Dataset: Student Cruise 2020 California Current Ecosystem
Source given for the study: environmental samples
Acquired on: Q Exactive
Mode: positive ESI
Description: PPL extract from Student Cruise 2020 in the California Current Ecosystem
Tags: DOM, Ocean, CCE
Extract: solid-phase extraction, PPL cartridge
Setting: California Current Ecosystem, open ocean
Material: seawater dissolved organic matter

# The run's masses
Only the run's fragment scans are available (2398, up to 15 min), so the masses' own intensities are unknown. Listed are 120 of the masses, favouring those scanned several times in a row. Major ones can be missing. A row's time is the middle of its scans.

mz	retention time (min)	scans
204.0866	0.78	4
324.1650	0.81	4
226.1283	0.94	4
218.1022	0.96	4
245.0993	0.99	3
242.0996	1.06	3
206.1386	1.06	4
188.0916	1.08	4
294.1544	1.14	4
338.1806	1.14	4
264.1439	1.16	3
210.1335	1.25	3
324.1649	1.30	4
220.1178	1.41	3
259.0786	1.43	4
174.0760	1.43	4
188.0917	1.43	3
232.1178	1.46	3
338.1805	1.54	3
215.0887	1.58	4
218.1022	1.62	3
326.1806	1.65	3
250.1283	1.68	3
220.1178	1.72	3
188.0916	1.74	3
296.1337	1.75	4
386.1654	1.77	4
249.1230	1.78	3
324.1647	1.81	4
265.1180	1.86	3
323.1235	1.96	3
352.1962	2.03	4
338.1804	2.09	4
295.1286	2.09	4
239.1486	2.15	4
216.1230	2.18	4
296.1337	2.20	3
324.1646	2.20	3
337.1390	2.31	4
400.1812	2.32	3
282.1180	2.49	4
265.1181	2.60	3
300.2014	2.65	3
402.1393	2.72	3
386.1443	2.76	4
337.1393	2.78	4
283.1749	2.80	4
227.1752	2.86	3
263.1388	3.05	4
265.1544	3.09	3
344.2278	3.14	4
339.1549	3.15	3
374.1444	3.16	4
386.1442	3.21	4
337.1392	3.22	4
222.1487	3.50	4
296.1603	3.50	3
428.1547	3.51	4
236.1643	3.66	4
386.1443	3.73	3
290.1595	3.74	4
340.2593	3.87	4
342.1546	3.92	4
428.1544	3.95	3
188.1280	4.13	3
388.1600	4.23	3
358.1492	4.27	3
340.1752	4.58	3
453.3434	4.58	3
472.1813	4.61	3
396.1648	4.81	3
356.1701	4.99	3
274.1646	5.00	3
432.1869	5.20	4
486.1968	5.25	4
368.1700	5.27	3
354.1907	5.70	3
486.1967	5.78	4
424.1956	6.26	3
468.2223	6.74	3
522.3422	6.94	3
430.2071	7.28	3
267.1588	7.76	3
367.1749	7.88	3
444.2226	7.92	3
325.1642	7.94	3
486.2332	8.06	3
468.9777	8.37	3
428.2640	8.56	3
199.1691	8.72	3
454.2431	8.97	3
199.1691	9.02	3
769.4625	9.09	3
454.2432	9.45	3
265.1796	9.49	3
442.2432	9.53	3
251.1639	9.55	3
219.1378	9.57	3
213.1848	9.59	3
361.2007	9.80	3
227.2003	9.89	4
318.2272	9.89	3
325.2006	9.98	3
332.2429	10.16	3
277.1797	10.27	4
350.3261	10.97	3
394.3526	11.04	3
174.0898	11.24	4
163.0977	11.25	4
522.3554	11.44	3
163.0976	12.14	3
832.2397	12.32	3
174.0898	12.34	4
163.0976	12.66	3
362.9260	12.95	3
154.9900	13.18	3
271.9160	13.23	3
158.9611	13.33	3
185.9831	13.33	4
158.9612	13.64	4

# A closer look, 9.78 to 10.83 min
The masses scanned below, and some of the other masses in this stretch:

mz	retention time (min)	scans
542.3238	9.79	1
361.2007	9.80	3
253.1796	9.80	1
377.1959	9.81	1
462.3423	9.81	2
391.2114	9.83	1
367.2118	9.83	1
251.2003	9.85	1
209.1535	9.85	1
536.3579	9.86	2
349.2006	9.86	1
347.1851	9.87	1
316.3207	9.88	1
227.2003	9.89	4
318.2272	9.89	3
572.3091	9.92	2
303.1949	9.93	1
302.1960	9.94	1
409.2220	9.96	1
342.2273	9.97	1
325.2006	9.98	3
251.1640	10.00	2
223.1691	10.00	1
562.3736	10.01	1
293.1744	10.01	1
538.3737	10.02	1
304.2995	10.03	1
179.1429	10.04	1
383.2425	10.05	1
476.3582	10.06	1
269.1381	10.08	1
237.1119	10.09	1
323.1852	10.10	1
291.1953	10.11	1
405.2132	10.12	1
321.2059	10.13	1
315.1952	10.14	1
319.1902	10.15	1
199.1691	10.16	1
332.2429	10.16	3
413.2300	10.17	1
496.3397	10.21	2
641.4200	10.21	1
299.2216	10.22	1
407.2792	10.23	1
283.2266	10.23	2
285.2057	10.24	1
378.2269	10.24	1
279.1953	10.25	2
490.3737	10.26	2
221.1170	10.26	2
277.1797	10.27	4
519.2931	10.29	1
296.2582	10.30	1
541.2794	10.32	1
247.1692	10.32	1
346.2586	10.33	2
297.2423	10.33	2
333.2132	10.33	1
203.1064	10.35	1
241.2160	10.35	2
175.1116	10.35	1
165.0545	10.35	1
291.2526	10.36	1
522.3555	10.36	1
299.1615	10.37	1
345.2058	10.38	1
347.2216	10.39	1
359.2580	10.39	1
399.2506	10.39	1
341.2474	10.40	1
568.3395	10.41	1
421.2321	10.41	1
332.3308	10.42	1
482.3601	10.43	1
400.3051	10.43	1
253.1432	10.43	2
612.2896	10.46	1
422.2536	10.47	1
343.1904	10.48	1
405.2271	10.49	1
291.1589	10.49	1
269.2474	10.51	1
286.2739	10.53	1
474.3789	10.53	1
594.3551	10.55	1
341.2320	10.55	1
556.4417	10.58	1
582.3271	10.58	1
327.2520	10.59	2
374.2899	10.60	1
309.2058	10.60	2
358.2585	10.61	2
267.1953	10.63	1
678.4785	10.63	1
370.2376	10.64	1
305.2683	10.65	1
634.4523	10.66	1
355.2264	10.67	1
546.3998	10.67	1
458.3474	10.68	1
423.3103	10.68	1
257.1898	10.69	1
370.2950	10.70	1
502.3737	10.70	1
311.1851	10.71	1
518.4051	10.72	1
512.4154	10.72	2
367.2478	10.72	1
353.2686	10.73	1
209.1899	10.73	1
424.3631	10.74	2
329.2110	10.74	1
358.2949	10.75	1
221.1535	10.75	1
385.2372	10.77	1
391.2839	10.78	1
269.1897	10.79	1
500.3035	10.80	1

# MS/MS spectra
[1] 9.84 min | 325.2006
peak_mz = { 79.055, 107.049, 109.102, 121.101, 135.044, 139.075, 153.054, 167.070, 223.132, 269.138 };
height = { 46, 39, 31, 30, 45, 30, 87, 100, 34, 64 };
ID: Ion C18H29O5+, likely [M+H]+ of C18H28O5; structure open.
Peak formulas, by exact mass:
167.070 C9H11O3+
153.054 C8H9O3+
139.075 C8H11O2+
135.044 C8H7O2+
121.101 C9H13+
109.102 C8H13+
107.049 C7H7O+
79.055 C6H7+

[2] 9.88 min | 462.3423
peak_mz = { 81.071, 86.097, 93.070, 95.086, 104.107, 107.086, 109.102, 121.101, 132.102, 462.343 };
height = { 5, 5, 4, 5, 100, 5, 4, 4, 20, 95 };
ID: [M+H]+ of C24H47NO7; a weak lead is LDGCC 14:0, CCCCCCCCCCCCCC(=O)OCC(O)COC(OCC[N+](C)(C)C)C(=O)[O-] or something close to it.
Chance of each structure for C24H47NO7 [M+H]+:
LDGCC 14:0, CCCCCCCCCCCCCC(=O)OCC(O)COC(OCC[N+](C)(C)C)C(=O)[O-] (0.43)
none of these (0.57)
Peak formulas, by exact mass:
462.343 C24H48NO7+ precursor
132.102 C6H14NO2+
121.101 C9H13+
109.102 C8H13+
107.086 C8H11+
104.107 C5H14NO+
95.086 C7H11+
93.070 C7H9+
86.097 C5H12N+
81.071 C6H9+

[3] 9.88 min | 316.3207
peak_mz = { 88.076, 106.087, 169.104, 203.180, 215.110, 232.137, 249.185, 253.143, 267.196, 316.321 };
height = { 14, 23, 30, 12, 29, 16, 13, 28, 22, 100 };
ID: Tentative composition C19H42NO2+. A better scan would help confirm this.

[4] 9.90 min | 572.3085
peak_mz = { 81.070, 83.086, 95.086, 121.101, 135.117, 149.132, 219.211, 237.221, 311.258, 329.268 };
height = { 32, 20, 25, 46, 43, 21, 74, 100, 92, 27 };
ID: Probably SQMG 16:1, C25H46O11S, as [M+NH4]+.
Peak formulas, by exact mass:
237.221 C16H29O+
219.211 C16H27+
149.132 C11H17+
135.117 C10H15+
121.101 C9H13+
95.086 C7H11+
83.086 C6H11+
81.070 C6H9+

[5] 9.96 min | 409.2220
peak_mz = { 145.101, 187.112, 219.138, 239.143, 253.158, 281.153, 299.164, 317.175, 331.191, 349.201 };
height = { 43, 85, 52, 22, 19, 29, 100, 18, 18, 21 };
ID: Ion C22H33O7+, likely [M+H]+ of C22H32O7; structure open.
Peak formulas, by exact mass:
349.201 C20H29O5+ (loss of C2H4O2)
331.191 C20H27O4+ (loss of C2H6O3)
317.175 C19H25O4+ (loss of C3H8O3)
219.138 C14H19O2+
187.112 C13H15O+
145.101 C11H13+

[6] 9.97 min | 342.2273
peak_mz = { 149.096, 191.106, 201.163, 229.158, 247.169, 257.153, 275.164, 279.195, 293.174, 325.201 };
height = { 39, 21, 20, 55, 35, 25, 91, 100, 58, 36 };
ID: Comes out with scan 1, and together they fit one molecule, C18H28O5, as [M+H]+ there and [M+NH4]+ here. That would make the ion C18H32NO5+.

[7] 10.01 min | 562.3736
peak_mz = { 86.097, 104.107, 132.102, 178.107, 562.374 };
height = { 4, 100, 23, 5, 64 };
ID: [M+H]+ of C32H51NO7; a weak lead is LDGCC 22:6, CCC=CCC=CCC=CCC=CCC=CCC=CCCC(=O)OCC(O)COC(OCC[N+](C)(C)C)C(=O)[O-] or something close to it. Likely class: Glycerolipids.
Peak formulas, by exact mass:
562.374 C32H52NO7+ precursor
178.107 C7H16NO4+
132.102 C6H14NO2+
104.107 C5H14NO+
86.097 C5H12N+

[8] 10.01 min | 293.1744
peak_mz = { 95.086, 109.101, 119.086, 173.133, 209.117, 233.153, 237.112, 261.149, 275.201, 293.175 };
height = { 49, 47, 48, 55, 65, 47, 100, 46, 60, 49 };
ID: Composition C17H25O4+; not identified further.
Peak formulas, by exact mass:
293.175 C17H25O4+ precursor
261.149 C16H21O3+ (loss of CH4O)
233.153 C15H21O2+ (loss of C2H4O2)
209.117 C12H17O3+ (loss of C5H8O)
173.133 C13H17+
119.086 C9H11+
109.101 C8H13+
95.086 C7H11+

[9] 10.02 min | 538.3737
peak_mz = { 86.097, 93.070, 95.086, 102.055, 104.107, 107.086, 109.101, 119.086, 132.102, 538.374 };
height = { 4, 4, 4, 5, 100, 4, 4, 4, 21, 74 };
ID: Likely LDGCC 20:4, CCC=CCC=CCC=CCC=CCCCCCCC(=O)OCC(O)COC(OCC[N+](C)(C)C)C(=O)[O-] or a close isomer (C30H51NO7, [M+H]+).
Chance of each structure for C30H51NO7 [M+H]+:
LDGCC 20:4, CCC=CCC=CCC=CCC=CCCCCCCC(=O)OCC(O)COC(OCC[N+](C)(C)C)C(=O)[O-] (0.35)
none of these (0.65)
Peak formulas, by exact mass:
538.374 C30H52NO7+ precursor
132.102 C6H14NO2+
107.086 C8H11+
104.107 C5H14NO+
102.055 C4H8NO2+
95.086 C7H11+
86.097 C5H12N+

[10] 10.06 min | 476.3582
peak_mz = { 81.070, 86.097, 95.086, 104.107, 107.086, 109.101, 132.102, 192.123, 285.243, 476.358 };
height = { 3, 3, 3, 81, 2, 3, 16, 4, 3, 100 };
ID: Tentative composition C25H50NO7+.
Chance of each structure for C25H49NO7 [M+H]+:
CCCCCCCCCCCCCCC(=O)OCC(O)COC(OCC[N+](C)(C)C)C(=O)[O-] (0.27)
none of these (0.73)
Peak formulas, by exact mass:
476.358 C25H50NO7+ precursor
192.123 C8H18NO4+
132.102 C6H14NO2+
104.107 C5H14NO+

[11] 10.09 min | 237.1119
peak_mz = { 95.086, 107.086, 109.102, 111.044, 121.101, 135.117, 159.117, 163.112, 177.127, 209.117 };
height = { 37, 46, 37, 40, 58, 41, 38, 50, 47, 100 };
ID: Composition C13H17O4+; not identified further.
Peak formulas, by exact mass:
163.112 C11H15O+ (loss of C2H2O3)
159.117 C12H15+ (loss of CH2O4)
135.117 C10H15+
121.101 C9H13+
111.044 C6H7O2+
109.102 C8H13+
107.086 C8H11+
95.086 C7H11+

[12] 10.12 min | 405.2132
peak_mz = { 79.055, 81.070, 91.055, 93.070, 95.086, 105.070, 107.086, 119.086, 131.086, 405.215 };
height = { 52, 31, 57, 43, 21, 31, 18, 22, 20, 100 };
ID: Low-mass fragments fit 131.086 C10H11+, 119.086 C9H11+, 107.086 C8H11+, 105.070 C8H9+, 95.086 C7H11+, 93.070 C7H9+, 91.055 C7H7+, 81.070 C6H9+, 79.055 C6H7+. Commonly read as 91.055 (benzyl or tropylium), though other structures fit. Tentative formulas, best first: C20H29N4O5+, score 0.45. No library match.

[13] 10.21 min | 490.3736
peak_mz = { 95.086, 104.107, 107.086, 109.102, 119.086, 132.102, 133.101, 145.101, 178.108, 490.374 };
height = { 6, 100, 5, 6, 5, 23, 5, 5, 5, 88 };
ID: [M+H]+ of C26H51NO7; a weak lead is LDGCC 16:0, CCCCCCCCCCCCCCCC(=O)OCC(O)COC(OCC[N+](C)(C)C)C(=O)[O-] or something close to it.
Peak formulas, by exact mass:
490.374 C26H52NO7+ precursor
178.108 C7H16NO4+
145.101 C11H13+
133.101 C10H13+
132.102 C6H14NO2+
119.086 C9H11+
109.102 C8H13+
107.086 C8H11+
104.107 C5H14NO+
95.086 C7H11+

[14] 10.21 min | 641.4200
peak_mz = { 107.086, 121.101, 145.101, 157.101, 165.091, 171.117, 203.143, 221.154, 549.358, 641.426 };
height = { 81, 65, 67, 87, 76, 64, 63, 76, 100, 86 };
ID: Composition C42H57O5+; not identified further. Likely class: Prenol lipids.
Chance of each structure for C42H58O6 [M+H-H2O]+:
Fucoxanthin, CC(=O)OC1CC(C)(C)C(=C=CC(C)=CC=CC(C)=CC=CC=C(C)C=CC=C(C)C(=O)CC23OC2(C)CC(O)CC3(C)C)C(C)(O)C1 (0.23)
none of these (0.77)
Peak formulas, by exact mass:
641.426 C42H57O5+ precursor
549.358 C35H49O5+ (loss of C7H8)
221.154 C14H21O2+
203.143 C14H19O+
171.117 C13H15+
165.091 C10H13O2+
157.101 C12H13+
145.101 C11H13+
121.101 C9H13+
107.086 C8H11+

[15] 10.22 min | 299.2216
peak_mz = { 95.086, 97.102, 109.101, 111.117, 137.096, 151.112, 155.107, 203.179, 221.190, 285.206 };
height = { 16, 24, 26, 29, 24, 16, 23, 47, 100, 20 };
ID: Tentatively the lipid FA 16:2;O2 methyl ester (C17H30O4, [M+H]+).
Peak formulas, by exact mass:
221.190 C15H25O+ (loss of C2H6O3)
203.179 C15H23+
155.107 C9H15O2+
151.112 C10H15O+
137.096 C9H13O+
111.117 C8H15+
109.101 C8H13+
97.102 C7H13+
95.086 C7H11+

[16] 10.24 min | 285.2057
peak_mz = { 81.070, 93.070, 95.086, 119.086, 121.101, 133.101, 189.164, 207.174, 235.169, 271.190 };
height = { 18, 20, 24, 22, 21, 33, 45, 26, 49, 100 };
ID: Ion C16H29O4+, likely [M+H]+ of C16H28O4; structure open.
Peak formulas, by exact mass:
235.169 C15H23O2+
207.174 C14H23O+ (loss of C2H6O3)
189.164 C14H21+
133.101 C10H13+
121.101 C9H13+
119.086 C9H11+
95.086 C7H11+
93.070 C7H9+
81.070 C6H9+

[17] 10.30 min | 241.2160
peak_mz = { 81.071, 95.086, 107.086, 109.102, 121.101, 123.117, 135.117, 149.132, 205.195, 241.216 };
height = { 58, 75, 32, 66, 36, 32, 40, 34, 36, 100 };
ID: Ion C15H29O2+, likely [M+H]+ of C15H28O2; structure open.
Peak formulas, by exact mass:
241.216 C15H29O2+ precursor
205.195 C15H25+ (loss of 2 H2O)
123.117 C9H15+
121.101 C9H13+
109.102 C8H13+
107.086 C8H11+
95.086 C7H11+
81.071 C6H9+

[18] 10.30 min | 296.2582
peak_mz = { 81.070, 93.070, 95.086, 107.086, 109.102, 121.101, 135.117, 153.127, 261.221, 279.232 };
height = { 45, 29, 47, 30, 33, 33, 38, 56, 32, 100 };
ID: Tentatively the lipid FA 18:2;O amide (C18H33NO2, [M+H]+).
Peak formulas, by exact mass:
279.232 C18H31O2+ (loss of NH3)
261.221 C18H29O+ (loss of H2O + NH3)
153.127 C10H17O+
135.117 C10H15+
121.101 C9H13+
109.102 C8H13+
107.086 C8H11+
95.086 C7H11+
93.070 C7H9+
81.070 C6H9+

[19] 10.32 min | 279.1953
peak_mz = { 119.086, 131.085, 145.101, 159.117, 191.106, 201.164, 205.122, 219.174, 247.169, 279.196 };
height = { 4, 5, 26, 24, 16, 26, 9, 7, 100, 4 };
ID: Composition C17H27O3+; not identified further.

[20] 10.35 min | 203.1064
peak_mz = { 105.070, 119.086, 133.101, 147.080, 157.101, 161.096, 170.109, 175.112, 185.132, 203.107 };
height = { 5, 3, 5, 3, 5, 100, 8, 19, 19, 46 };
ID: Composition C13H15O2+; not identified further.
Peak formulas, by exact mass:
203.107 C13H15O2+ precursor
175.112 C12H15O+ (loss of CO)
161.096 C11H13O+ (loss of C2H2O)
157.101 C12H13+ (loss of CH2O2)
133.101 C10H13+ (loss of C3H2O2)
105.070 C8H9+ (loss of C5H6O2)

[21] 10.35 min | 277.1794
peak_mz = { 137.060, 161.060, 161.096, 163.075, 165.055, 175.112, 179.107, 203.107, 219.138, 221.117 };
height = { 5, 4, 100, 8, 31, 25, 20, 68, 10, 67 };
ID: Composition C17H25O3+; not identified further.
Chance of each structure for C17H24O3 [M+H]+:
CC(C)(C)C1=CC(=CC(=O)CO)C=C(C(C)(C)C)C1=O (0.10)
none of these (0.90)
Peak formulas, by exact mass:
221.117 C13H17O3+ (loss of C4H8)
219.138 C14H19O2+ (loss of C3H6O)
203.107 C13H15O2+ (loss of C4H10O)
179.107 C11H15O2+ (loss of C6H10O)
175.112 C12H15O+
165.055 C9H9O3+
163.075 C10H11O2+
161.096 C11H13O+
137.060 C8H9O2+

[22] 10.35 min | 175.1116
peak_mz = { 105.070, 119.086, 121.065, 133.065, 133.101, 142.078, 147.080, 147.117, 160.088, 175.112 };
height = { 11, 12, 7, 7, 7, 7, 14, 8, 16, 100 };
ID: Composition C12H15O+; not identified further.
Peak formulas, by exact mass:
175.112 C12H15O+ precursor
160.088 C11H12O+•
147.117 C11H15+ (loss of CO)
147.080 C10H11O+ (loss of C2H4)
142.078 C11H10+•
133.101 C10H13+ (loss of C2H2O)
133.065 C9H9O+ (loss of C3H6)
121.065 C8H9O+ (loss of C4H6)
119.086 C9H11+ (loss of C3H4O)
105.070 C8H9+ (loss of C4H6O)

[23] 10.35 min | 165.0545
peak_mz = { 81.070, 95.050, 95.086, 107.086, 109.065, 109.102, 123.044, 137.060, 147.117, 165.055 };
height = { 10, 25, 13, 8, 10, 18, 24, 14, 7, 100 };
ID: Composition C9H9O3+; not identified further.
Peak formulas, by exact mass:
165.055 C9H9O3+ precursor
137.060 C8H9O2+ (loss of CO)
123.044 C7H7O2+ (loss of C2H2O)
109.065 C7H9O+ (loss of C2O2)
95.050 C6H7O+ (loss of C3H2O2)
81.070 C6H9+ (loss of C3O3)

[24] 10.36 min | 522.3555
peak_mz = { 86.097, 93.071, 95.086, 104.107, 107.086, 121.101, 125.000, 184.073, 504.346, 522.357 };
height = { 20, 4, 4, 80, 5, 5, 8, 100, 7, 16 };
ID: Fragments are those of a lysophosphatidylcholine. Mass fits LPC 18:1, C26H52NO7P, as [M+H]+. Double-bond position and branching are not determined.
Peak formulas, by exact mass:
522.357 C26H53NO7P+ precursor
504.346 C26H51NO6P+ (loss of H2O)
184.073 C5H15NO4P+
125.000 C2H6O4P+
121.101 C9H13+
107.086 C8H11+
104.107 C5H14NO+
95.086 C7H11+
93.071 C7H9+
86.097 C5H12N+

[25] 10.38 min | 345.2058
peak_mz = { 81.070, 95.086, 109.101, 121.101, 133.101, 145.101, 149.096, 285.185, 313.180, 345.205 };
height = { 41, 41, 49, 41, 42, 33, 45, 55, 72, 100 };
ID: Composition C21H29O4+; not identified further.
Peak formulas, by exact mass:
345.205 C21H29O4+ precursor
313.180 C20H25O3+ (loss of CH4O)
285.185 C19H25O2+ (loss of C2H4O2)
149.096 C10H13O+
145.101 C11H13+
133.101 C10H13+
121.101 C9H13+
109.101 C8H13+
95.086 C7H11+
81.070 C6H9+

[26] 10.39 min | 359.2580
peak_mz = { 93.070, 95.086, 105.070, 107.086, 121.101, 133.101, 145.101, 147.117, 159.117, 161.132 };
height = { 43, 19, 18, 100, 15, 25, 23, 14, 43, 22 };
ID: Ion C23H35O3+, likely [M+H]+ of C23H34O3; structure open.
Peak formulas, by exact mass:
161.132 C12H17+
159.117 C12H15+
147.117 C11H15+
145.101 C11H13+
133.101 C10H13+
121.101 C9H13+
107.086 C8H11+
105.070 C8H9+
95.086 C7H11+
93.070 C7H9+

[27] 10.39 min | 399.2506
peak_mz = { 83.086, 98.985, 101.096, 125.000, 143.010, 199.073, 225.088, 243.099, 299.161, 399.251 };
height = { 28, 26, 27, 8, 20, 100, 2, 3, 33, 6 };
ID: Likely Tri(butoxyethyl)phosphate, CCCCOCCOP(=O)(OCCOCCCC)OCCOCCCC (C18H39O7P, [M+H]+).
Chance of each structure for C18H39O7P [M+H]+:
Tri(butoxyethyl)phosphate, CCCCOCCOP(=O)(OCCOCCCC)OCCOCCCC (0.90)
none of these (0.10)
Peak formulas, by exact mass:
399.251 C18H40O7P+ precursor
199.073 C6H16O5P+
143.010 C2H8O5P+
125.000 C2H6O4P+
101.096 C6H13O+
98.985 H4O4P+
83.086 C6H11+

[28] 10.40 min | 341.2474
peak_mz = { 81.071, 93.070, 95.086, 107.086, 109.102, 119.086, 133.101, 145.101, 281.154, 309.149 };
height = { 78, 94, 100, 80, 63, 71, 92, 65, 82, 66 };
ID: Comes out with scan 26, and the two masses fit one molecule, C23H34O3, as [M+H]+ there and [M+H-H2O]+ here. The ion is then C23H33O2+.
Peak formulas, by exact mass:
145.101 C11H13+
133.101 C10H13+
119.086 C9H11+
109.102 C8H13+
107.086 C8H11+
95.086 C7H11+
93.070 C7H9+
81.071 C6H9+

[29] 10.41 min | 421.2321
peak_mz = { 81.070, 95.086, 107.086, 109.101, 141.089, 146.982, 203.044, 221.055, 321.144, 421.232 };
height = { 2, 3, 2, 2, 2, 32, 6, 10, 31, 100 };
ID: Appears at about the same time as scan 27, and the two masses fit one molecule, C18H39O7P, as [M+H]+ there and [M+Na]+ here. The ion is then C18H39NaO7P+.
Chance of each structure for C18H39O7P [M+Na]+:
Tri(butoxyethyl)phosphate, CCCCOCCOP(=O)(OCCOCCCC)OCCOCCCC (0.16)
none of these (0.84)
Peak formulas, by exact mass:
421.232 C18H39NaO7P+ precursor
221.055 C6H15NaO5P+
203.044 C6H13NaO4P+
146.982 C2H5NaO4P+
141.089 C6H14NaO2+
109.101 C8H13+
107.086 C8H11+
95.086 C7H11+
81.070 C6H9+

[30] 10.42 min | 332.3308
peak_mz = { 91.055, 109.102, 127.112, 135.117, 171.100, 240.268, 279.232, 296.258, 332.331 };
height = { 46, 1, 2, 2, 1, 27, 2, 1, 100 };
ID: [M]+ of C23H42N: Benzyl-dimethyl-tetradecylammonium, CCCCCCCCCCCCCC[N+](C)(C)Cc1ccccc1, or an isomer much like it. Likely class: Benzene and substituted derivatives.
Peak formulas, by exact mass:
332.331 C23H42N+ precursor
240.268 C16H34N+ (loss of C7H8)
91.055 C7H7+

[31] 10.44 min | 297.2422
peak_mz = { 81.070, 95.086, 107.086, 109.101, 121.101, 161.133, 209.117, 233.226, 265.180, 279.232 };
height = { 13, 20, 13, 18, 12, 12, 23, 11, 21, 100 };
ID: Composition C18H33O3+; not identified further.
Peak formulas, by exact mass:
279.232 C18H31O2+ (loss of H2O)
233.226 C17H29+ (loss of CH2O2 + H2O)
161.133 C12H17+
121.101 C9H13+
109.101 C8H13+
107.086 C8H11+
95.086 C7H11+
81.070 C6H9+

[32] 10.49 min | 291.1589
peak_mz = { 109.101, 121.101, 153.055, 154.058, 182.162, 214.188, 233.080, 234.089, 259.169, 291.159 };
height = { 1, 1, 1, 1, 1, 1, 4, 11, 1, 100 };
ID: Composition C17H23O4+; not identified further.
Peak formulas, by exact mass:
291.159 C17H23O4+ precursor
234.089 C13H14O4+•
153.055 C8H9O3+
121.101 C9H13+
109.101 C8H13+

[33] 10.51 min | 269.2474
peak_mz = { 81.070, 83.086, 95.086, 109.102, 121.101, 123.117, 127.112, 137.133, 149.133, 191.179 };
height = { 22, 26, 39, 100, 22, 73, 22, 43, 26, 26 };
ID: Composition C17H33O2+; not identified further.
Peak formulas, by exact mass:
191.179 C14H23+
137.133 C10H17+
127.112 C8H15O+
123.117 C9H15+
121.101 C9H13+
109.102 C8H13+
95.086 C7H11+
83.086 C6H11+
81.070 C6H9+

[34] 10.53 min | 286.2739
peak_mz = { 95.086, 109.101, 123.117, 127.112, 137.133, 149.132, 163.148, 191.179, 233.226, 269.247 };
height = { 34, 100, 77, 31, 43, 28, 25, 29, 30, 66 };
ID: Ion C17H36NO2+, likely [M+NH4]+ of C17H32O2; structure open.
Peak formulas, by exact mass:
233.226 C17H29+ (loss of 2 H2O + NH3)
191.179 C14H23+
149.132 C11H17+
137.133 C10H17+
127.112 C8H15O+
123.117 C9H15+
109.101 C8H13+
95.086 C7H11+

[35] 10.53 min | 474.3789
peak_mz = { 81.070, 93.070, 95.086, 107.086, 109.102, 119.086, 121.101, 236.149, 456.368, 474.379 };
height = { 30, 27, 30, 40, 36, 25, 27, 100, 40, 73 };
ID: Tentative composition C26H52NO6+.
Peak formulas, by exact mass:
474.379 C26H52NO6+ precursor
456.368 C26H50NO5+ (loss of H2O)
236.149 C10H22NO5+
121.101 C9H13+
119.086 C9H11+
109.102 C8H13+
107.086 C8H11+
95.086 C7H11+
93.070 C7H9+
81.070 C6H9+

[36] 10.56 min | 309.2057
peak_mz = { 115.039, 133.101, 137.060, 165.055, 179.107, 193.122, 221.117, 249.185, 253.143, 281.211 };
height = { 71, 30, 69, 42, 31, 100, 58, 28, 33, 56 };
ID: Composition C18H29O4+; not identified further.
Peak formulas, by exact mass:
253.143 C14H21O4+ (loss of C4H8)
249.185 C16H25O2+ (loss of C2H4O2)
221.117 C13H17O3+ (loss of C5H12O)
193.122 C12H17O2+
179.107 C11H15O2+
165.055 C9H9O3+
137.060 C8H9O2+
133.101 C10H13+
115.039 C5H7O3+

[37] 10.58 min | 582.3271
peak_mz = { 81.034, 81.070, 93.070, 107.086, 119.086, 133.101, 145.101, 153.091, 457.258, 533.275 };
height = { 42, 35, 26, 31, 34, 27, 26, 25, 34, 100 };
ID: Ion C30H48NO10+, likely [M+NH4]+ of C30H44O10; structure open.
Peak formulas, by exact mass:
533.275 C29H41O9+
153.091 C9H13O2+
145.101 C11H13+
133.101 C10H13+
119.086 C9H11+
107.086 C8H11+
93.070 C7H9+
81.070 C6H9+
81.034 C5H5O+

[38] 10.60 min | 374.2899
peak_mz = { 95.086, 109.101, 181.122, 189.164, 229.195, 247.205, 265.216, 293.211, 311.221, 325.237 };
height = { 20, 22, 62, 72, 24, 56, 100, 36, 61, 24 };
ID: Ion C20H40NO5+, likely [M+NH4]+ of C20H36O5; structure open.
Peak formulas, by exact mass:
265.216 C17H29O2+
247.205 C17H27O+
229.195 C17H25+
189.164 C14H21+
181.122 C11H17O2+
109.101 C8H13+
95.086 C7H11+

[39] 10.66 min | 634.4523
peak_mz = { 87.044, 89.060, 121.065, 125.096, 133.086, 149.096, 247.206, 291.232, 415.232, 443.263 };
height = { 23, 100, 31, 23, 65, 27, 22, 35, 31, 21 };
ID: [M+NH4]+ of C33H60O10: Nonoxynol-9, CCCCCCCCCc1ccc(OCCOCCOCCOCCOCCOCCOCCOCCOCCO)cc1, or an isomer much like it.
Peak formulas, by exact mass:
247.206 C17H27O+
149.096 C10H13O+
133.086 C6H13O3+
125.096 C8H13O+
121.065 C8H9O+
89.060 C4H9O2+
87.044 C4H7O2+

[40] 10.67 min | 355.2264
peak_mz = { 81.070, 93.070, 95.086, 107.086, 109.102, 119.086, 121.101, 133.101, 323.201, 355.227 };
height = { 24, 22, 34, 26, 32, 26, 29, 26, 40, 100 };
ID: Composition C23H31O3+; not identified further.
Peak formulas, by exact mass:
355.227 C23H31O3+ precursor
323.201 C22H27O2+ (loss of CH4O)
133.101 C10H13+
121.101 C9H13+
119.086 C9H11+
109.102 C8H13+
107.086 C8H11+
95.086 C7H11+
93.070 C7H9+
81.070 C6H9+

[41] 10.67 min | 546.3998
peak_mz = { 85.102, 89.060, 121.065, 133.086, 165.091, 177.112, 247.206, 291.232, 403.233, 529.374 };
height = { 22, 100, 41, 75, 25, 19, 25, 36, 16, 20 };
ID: Composition C29H56NO8+; not identified further. Likely class: Benzene and substituted derivatives.
Peak formulas, by exact mass:
529.374 C29H53O8+ (loss of NH3)
403.233 C20H35O8+
247.206 C17H27O+
165.091 C10H13O2+
121.065 C8H9O+
85.102 C6H13+

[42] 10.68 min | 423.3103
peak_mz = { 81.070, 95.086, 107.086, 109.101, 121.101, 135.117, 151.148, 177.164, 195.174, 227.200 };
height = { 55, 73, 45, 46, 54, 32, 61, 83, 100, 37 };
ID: Composition C25H43O5+; not identified further.
Peak formulas, by exact mass:
227.200 C14H27O2+
195.174 C13H23O+
177.164 C13H21+
151.148 C11H19+
135.117 C10H15+
121.101 C9H13+
109.101 C8H13+
107.086 C8H11+
95.086 C7H11+
81.070 C6H9+

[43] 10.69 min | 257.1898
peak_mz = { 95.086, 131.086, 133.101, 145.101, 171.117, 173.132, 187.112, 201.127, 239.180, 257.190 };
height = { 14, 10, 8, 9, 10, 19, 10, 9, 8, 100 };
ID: Composition C18H25O+; not identified further.
Peak formulas, by exact mass:
257.190 C18H25O+ precursor
239.180 C18H23+ (loss of H2O)
201.127 C14H17O+ (loss of C4H8)
187.112 C13H15O+ (loss of C5H10)
173.132 C13H17+ (loss of C5H8O)
171.117 C13H15+ (loss of C5H10O)
145.101 C11H13+
133.101 C10H13+
131.086 C10H11+
95.086 C7H11+

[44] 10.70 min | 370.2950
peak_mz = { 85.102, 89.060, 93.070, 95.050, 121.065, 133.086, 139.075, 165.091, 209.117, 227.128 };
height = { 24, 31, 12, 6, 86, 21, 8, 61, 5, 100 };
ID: Ion C21H40NO4+, likely [M+NH4]+ of C21H36O4; structure open. Likely class: Phenol ethers.
Chance of each structure for C21H36O4 [M+NH4]+:
CCCCCCC(C)(C)c1ccc(OCCOCCOCCO)cc1 (0.29)
none of these (0.71)
Peak formulas, by exact mass:
227.128 C12H19O4+
165.091 C10H13O2+
139.075 C8H11O2+
121.065 C8H9O+
95.050 C6H7O+
93.070 C7H9+
85.102 C6H13+

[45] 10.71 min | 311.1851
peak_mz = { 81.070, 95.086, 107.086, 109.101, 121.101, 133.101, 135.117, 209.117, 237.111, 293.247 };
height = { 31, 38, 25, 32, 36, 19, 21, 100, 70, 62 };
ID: Ion C17H27O5+, likely [M+H]+ of C17H26O5; structure open.
Peak formulas, by exact mass:
209.117 C12H17O3+
135.117 C10H15+
133.101 C10H13+
121.101 C9H13+
109.101 C8H13+
107.086 C8H11+
95.086 C7H11+
81.070 C6H9+

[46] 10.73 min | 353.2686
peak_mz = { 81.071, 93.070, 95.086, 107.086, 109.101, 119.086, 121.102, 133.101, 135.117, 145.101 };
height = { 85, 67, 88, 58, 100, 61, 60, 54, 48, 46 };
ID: Ion C21H37O4+, likely [M+H]+ of C21H36O4; structure open.
Peak formulas, by exact mass:
145.101 C11H13+
135.117 C10H15+
133.101 C10H13+
121.102 C9H13+
119.086 C9H11+
109.101 C8H13+
107.086 C8H11+
95.086 C7H11+
93.070 C7H9+
81.071 C6H9+

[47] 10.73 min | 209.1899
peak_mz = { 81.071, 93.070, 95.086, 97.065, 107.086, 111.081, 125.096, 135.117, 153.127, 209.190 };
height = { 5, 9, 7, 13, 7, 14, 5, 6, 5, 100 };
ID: Composition C14H25O+; not identified further.
Peak formulas, by exact mass:
209.190 C14H25O+ precursor
153.127 C10H17O+ (loss of C4H8)
135.117 C10H15+ (loss of C4H10O)
125.096 C8H13O+ (loss of C6H12)
111.081 C7H11O+ (loss of C7H14)
107.086 C8H11+
97.065 C6H9O+
95.086 C7H11+
93.070 C7H9+
81.071 C6H9+

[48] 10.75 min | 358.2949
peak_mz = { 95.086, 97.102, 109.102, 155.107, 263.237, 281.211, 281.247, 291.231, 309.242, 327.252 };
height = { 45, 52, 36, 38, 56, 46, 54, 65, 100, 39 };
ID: Ion C20H40NO4+, likely [M+NH4]+ of C20H36O4; structure open.
Peak formulas, by exact mass:
309.242 C19H33O3+
281.247 C18H33O2+ (loss of C2H7NO2)
281.211 C17H29O3+
263.237 C18H31O+
155.107 C9H15O2+
109.102 C8H13+
97.102 C7H13+
95.086 C7H11+

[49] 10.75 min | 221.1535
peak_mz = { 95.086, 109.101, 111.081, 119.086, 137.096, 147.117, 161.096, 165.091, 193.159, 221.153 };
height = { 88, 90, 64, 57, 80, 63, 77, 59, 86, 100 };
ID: Composition C14H21O2+; not identified further.
Peak formulas, by exact mass:
221.153 C14H21O2+ precursor
193.159 C13H21O+ (loss of CO)
165.091 C10H13O2+ (loss of C4H8)
161.096 C11H13O+ (loss of C3H8O)
147.117 C11H15+ (loss of C3H6O2)
137.096 C9H13O+ (loss of C5H8O)
119.086 C9H11+
111.081 C7H11O+
109.101 C8H13+
95.086 C7H11+

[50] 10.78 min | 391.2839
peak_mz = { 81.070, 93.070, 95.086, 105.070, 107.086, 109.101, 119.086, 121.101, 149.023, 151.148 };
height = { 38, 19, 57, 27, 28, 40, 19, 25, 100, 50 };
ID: Composition C24H39O4+; not identified further.
Peak formulas, by exact mass:
151.148 C11H19+
149.023 C8H5O3+
121.101 C9H13+
119.086 C9H11+
109.101 C8H13+
107.086 C8H11+
105.070 C8H9+
95.086 C7H11+
93.070 C7H9+
81.070 C6H9+

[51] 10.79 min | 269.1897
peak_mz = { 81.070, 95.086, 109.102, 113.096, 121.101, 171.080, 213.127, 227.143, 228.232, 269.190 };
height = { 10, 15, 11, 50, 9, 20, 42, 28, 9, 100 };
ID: Composition C19H25O+; not identified further.
Peak formulas, by exact mass:
269.190 C19H25O+ precursor
227.143 C16H19O+ (loss of C3H6)
213.127 C15H17O+ (loss of C4H8)
171.080 C12H11O+ (loss of C7H14)
121.101 C9H13+
113.096 C7H13O+
109.102 C8H13+
95.086 C7H11+
81.070 C6H9+

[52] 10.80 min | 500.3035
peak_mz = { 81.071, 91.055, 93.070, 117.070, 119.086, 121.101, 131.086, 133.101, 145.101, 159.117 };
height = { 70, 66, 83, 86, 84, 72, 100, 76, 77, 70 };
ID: Ion C26H46NO6S+, likely [M+NH4]+ of C26H42O6S; structure open.
Peak formulas, by exact mass:
159.117 C12H15+
145.101 C11H13+
133.101 C10H13+
131.086 C10H11+
121.101 C9H13+
119.086 C9H11+
117.070 C9H9+
93.070 C7H9+
91.055 C7H7+
81.071 C6H9+

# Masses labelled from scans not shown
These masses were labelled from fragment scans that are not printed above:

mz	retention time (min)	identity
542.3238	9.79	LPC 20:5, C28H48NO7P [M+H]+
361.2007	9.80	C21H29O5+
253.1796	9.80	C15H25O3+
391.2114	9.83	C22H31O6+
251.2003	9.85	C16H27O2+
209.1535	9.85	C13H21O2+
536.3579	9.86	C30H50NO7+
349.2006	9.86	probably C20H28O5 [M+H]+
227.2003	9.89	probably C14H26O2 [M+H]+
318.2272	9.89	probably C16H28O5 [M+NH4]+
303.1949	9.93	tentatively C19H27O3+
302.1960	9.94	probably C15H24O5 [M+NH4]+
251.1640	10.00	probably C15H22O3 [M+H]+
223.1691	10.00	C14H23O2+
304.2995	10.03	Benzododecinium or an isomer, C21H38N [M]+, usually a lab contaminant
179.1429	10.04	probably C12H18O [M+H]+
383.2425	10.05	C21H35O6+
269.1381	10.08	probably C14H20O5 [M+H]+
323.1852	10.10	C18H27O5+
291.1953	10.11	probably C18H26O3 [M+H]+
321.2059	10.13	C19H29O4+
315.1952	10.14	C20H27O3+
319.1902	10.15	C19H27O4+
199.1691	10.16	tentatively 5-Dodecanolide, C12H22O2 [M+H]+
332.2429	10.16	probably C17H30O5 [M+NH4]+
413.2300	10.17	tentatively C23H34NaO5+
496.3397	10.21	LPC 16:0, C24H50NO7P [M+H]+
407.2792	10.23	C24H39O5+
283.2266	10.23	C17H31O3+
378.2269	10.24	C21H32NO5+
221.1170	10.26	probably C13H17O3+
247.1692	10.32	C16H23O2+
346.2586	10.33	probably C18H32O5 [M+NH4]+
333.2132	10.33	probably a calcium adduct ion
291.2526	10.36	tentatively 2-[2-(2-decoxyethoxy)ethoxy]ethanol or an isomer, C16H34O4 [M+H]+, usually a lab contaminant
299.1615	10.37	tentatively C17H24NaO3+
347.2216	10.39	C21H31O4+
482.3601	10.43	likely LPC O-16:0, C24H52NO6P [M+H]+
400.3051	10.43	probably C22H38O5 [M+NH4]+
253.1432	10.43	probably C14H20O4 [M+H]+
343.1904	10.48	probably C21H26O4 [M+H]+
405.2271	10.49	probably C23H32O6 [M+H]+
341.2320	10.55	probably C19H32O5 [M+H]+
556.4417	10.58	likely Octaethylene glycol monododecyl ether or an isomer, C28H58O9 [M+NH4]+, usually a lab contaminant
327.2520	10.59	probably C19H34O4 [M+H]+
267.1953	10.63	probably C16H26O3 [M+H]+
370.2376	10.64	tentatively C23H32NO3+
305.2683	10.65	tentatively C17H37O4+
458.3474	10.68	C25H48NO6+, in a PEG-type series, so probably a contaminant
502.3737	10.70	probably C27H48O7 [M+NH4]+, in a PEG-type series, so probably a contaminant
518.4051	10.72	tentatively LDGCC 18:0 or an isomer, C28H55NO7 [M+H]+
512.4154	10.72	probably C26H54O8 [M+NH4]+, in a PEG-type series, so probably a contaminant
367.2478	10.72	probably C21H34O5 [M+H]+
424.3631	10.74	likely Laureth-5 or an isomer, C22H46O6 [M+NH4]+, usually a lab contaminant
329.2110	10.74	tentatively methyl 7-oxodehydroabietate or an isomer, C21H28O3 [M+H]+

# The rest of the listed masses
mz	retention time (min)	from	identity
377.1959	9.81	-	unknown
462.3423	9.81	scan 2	tentatively LDGCC 14:0 or an isomer, C24H47NO7 [M+H]+
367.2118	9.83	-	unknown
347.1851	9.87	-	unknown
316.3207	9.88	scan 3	tentatively C19H42NO2+
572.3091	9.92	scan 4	likely SQMG 16:1, C25H46O11S [M+NH4]+
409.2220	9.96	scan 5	probably C22H32O7 [M+H]+
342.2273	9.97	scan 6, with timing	probably [M+NH4]+ of the molecule that gives 325.2006 (C18H28O5)
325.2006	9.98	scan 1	probably C18H28O5 [M+H]+
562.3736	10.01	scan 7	tentatively LDGCC 22:6 or an isomer, C32H51NO7 [M+H]+
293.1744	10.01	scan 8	C17H25O4+
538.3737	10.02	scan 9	likely LDGCC 20:4 or an isomer, C30H51NO7 [M+H]+
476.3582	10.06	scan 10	tentatively C25H50NO7+
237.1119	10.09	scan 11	C13H17O4+
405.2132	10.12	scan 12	unknown
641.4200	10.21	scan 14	C42H57O5+
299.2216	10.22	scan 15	tentatively FA 16:2;O2 methyl ester, C17H30O4 [M+H]+
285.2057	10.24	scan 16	probably C16H28O4 [M+H]+
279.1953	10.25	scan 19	probably C17H27O3+
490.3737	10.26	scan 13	tentatively LDGCC 16:0 or an isomer, C26H51NO7 [M+H]+
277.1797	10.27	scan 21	C17H25O3+
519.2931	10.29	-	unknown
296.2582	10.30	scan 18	tentatively FA 18:2;O amide, C18H33NO2 [M+H]+
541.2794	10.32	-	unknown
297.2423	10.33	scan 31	C18H33O3+
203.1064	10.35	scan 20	C13H15O2+
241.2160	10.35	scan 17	probably C15H28O2 [M+H]+
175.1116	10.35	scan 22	C12H15O+
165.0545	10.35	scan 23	C9H9O3+
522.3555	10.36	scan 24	LPC 18:1, C26H52NO7P [M+H]+
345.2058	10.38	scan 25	C21H29O4+
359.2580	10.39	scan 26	probably C23H34O3 [M+H]+
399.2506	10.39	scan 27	likely Tri(butoxyethyl)phosphate, C18H39O7P [M+H]+, usually a lab contaminant
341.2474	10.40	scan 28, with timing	probably [M+H-H2O]+ of the molecule that gives 359.2580 (C23H34O3)
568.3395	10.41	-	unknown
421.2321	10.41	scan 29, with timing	probably [M+Na]+ of the molecule that gives 399.2506 (likely Tri(butoxyethyl)phosphate), usually a lab contaminant
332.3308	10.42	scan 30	Benzyl-dimethyl-tetradecylammonium or an isomer, C23H42N [M]+, usually a lab contaminant
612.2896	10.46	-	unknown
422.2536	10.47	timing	probably [M+NH4]+ of the molecule that gives 405.2271 (C23H32O6)
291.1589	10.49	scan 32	C17H23O4+
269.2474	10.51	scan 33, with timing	probably [M+H]+ of the molecule that gives 286.2739 (C17H32O2)
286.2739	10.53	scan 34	probably C17H32O2 [M+NH4]+
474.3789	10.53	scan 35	tentatively C26H52NO6+
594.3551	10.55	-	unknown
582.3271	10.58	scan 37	probably C30H44O10 [M+NH4]+
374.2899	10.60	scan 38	probably C20H36O5 [M+NH4]+
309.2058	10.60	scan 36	C18H29O4+
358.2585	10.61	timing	probably [M+NH4]+ of the molecule that gives 341.2320 (C19H32O5)
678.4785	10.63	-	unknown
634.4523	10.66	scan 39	Nonoxynol-9 or an isomer, C33H60O10 [M+NH4]+, usually a lab contaminant
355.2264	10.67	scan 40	C23H31O3+
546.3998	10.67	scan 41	C29H56NO8+, in a PEG-type series, so probably a contaminant
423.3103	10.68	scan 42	C25H43O5+
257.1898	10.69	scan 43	C18H25O+
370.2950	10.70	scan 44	probably C21H36O4 [M+NH4]+, in a PEG-type series, so probably a contaminant
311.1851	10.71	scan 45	probably C17H26O5 [M+H]+
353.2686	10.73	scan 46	probably C21H36O4 [M+H]+
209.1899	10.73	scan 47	C14H25O+
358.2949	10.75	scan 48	probably C20H36O4 [M+NH4]+
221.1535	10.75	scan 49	C14H21O2+
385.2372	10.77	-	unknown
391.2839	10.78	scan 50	C24H39O4+
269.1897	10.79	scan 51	C19H25O+
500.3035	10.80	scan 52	probably C26H42O6S [M+NH4]+

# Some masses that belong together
- At 9.98 min, 2 masses probably come from one molecule, C18H28O5: 325.2006 [M+H]+ and 342.2273 [M+NH4]+.
- At 10.39 min, 2 masses probably come from one molecule, C23H34O3: 359.2580 [M+H]+ and 341.2474 [M+H-H2O]+.
- At 10.39 min, 2 masses probably come from one molecule, likely Tri(butoxyethyl)phosphate (C18H39O7P), usually a lab contaminant: 399.2506 [M+H]+ and 421.2321 [M+Na]+.
- At 10.49 min, 2 masses probably come from one molecule, C23H32O6: 405.2271 [M+H]+ and 422.2536 [M+NH4]+.
- At 10.53 min, 2 masses probably come from one molecule, C17H32O2: 286.2739 [M+NH4]+ and 269.2474 [M+H]+.
- At 10.55 min, 2 masses probably come from one molecule, C19H32O5: 341.2320 [M+H]+ and 358.2585 [M+NH4]+.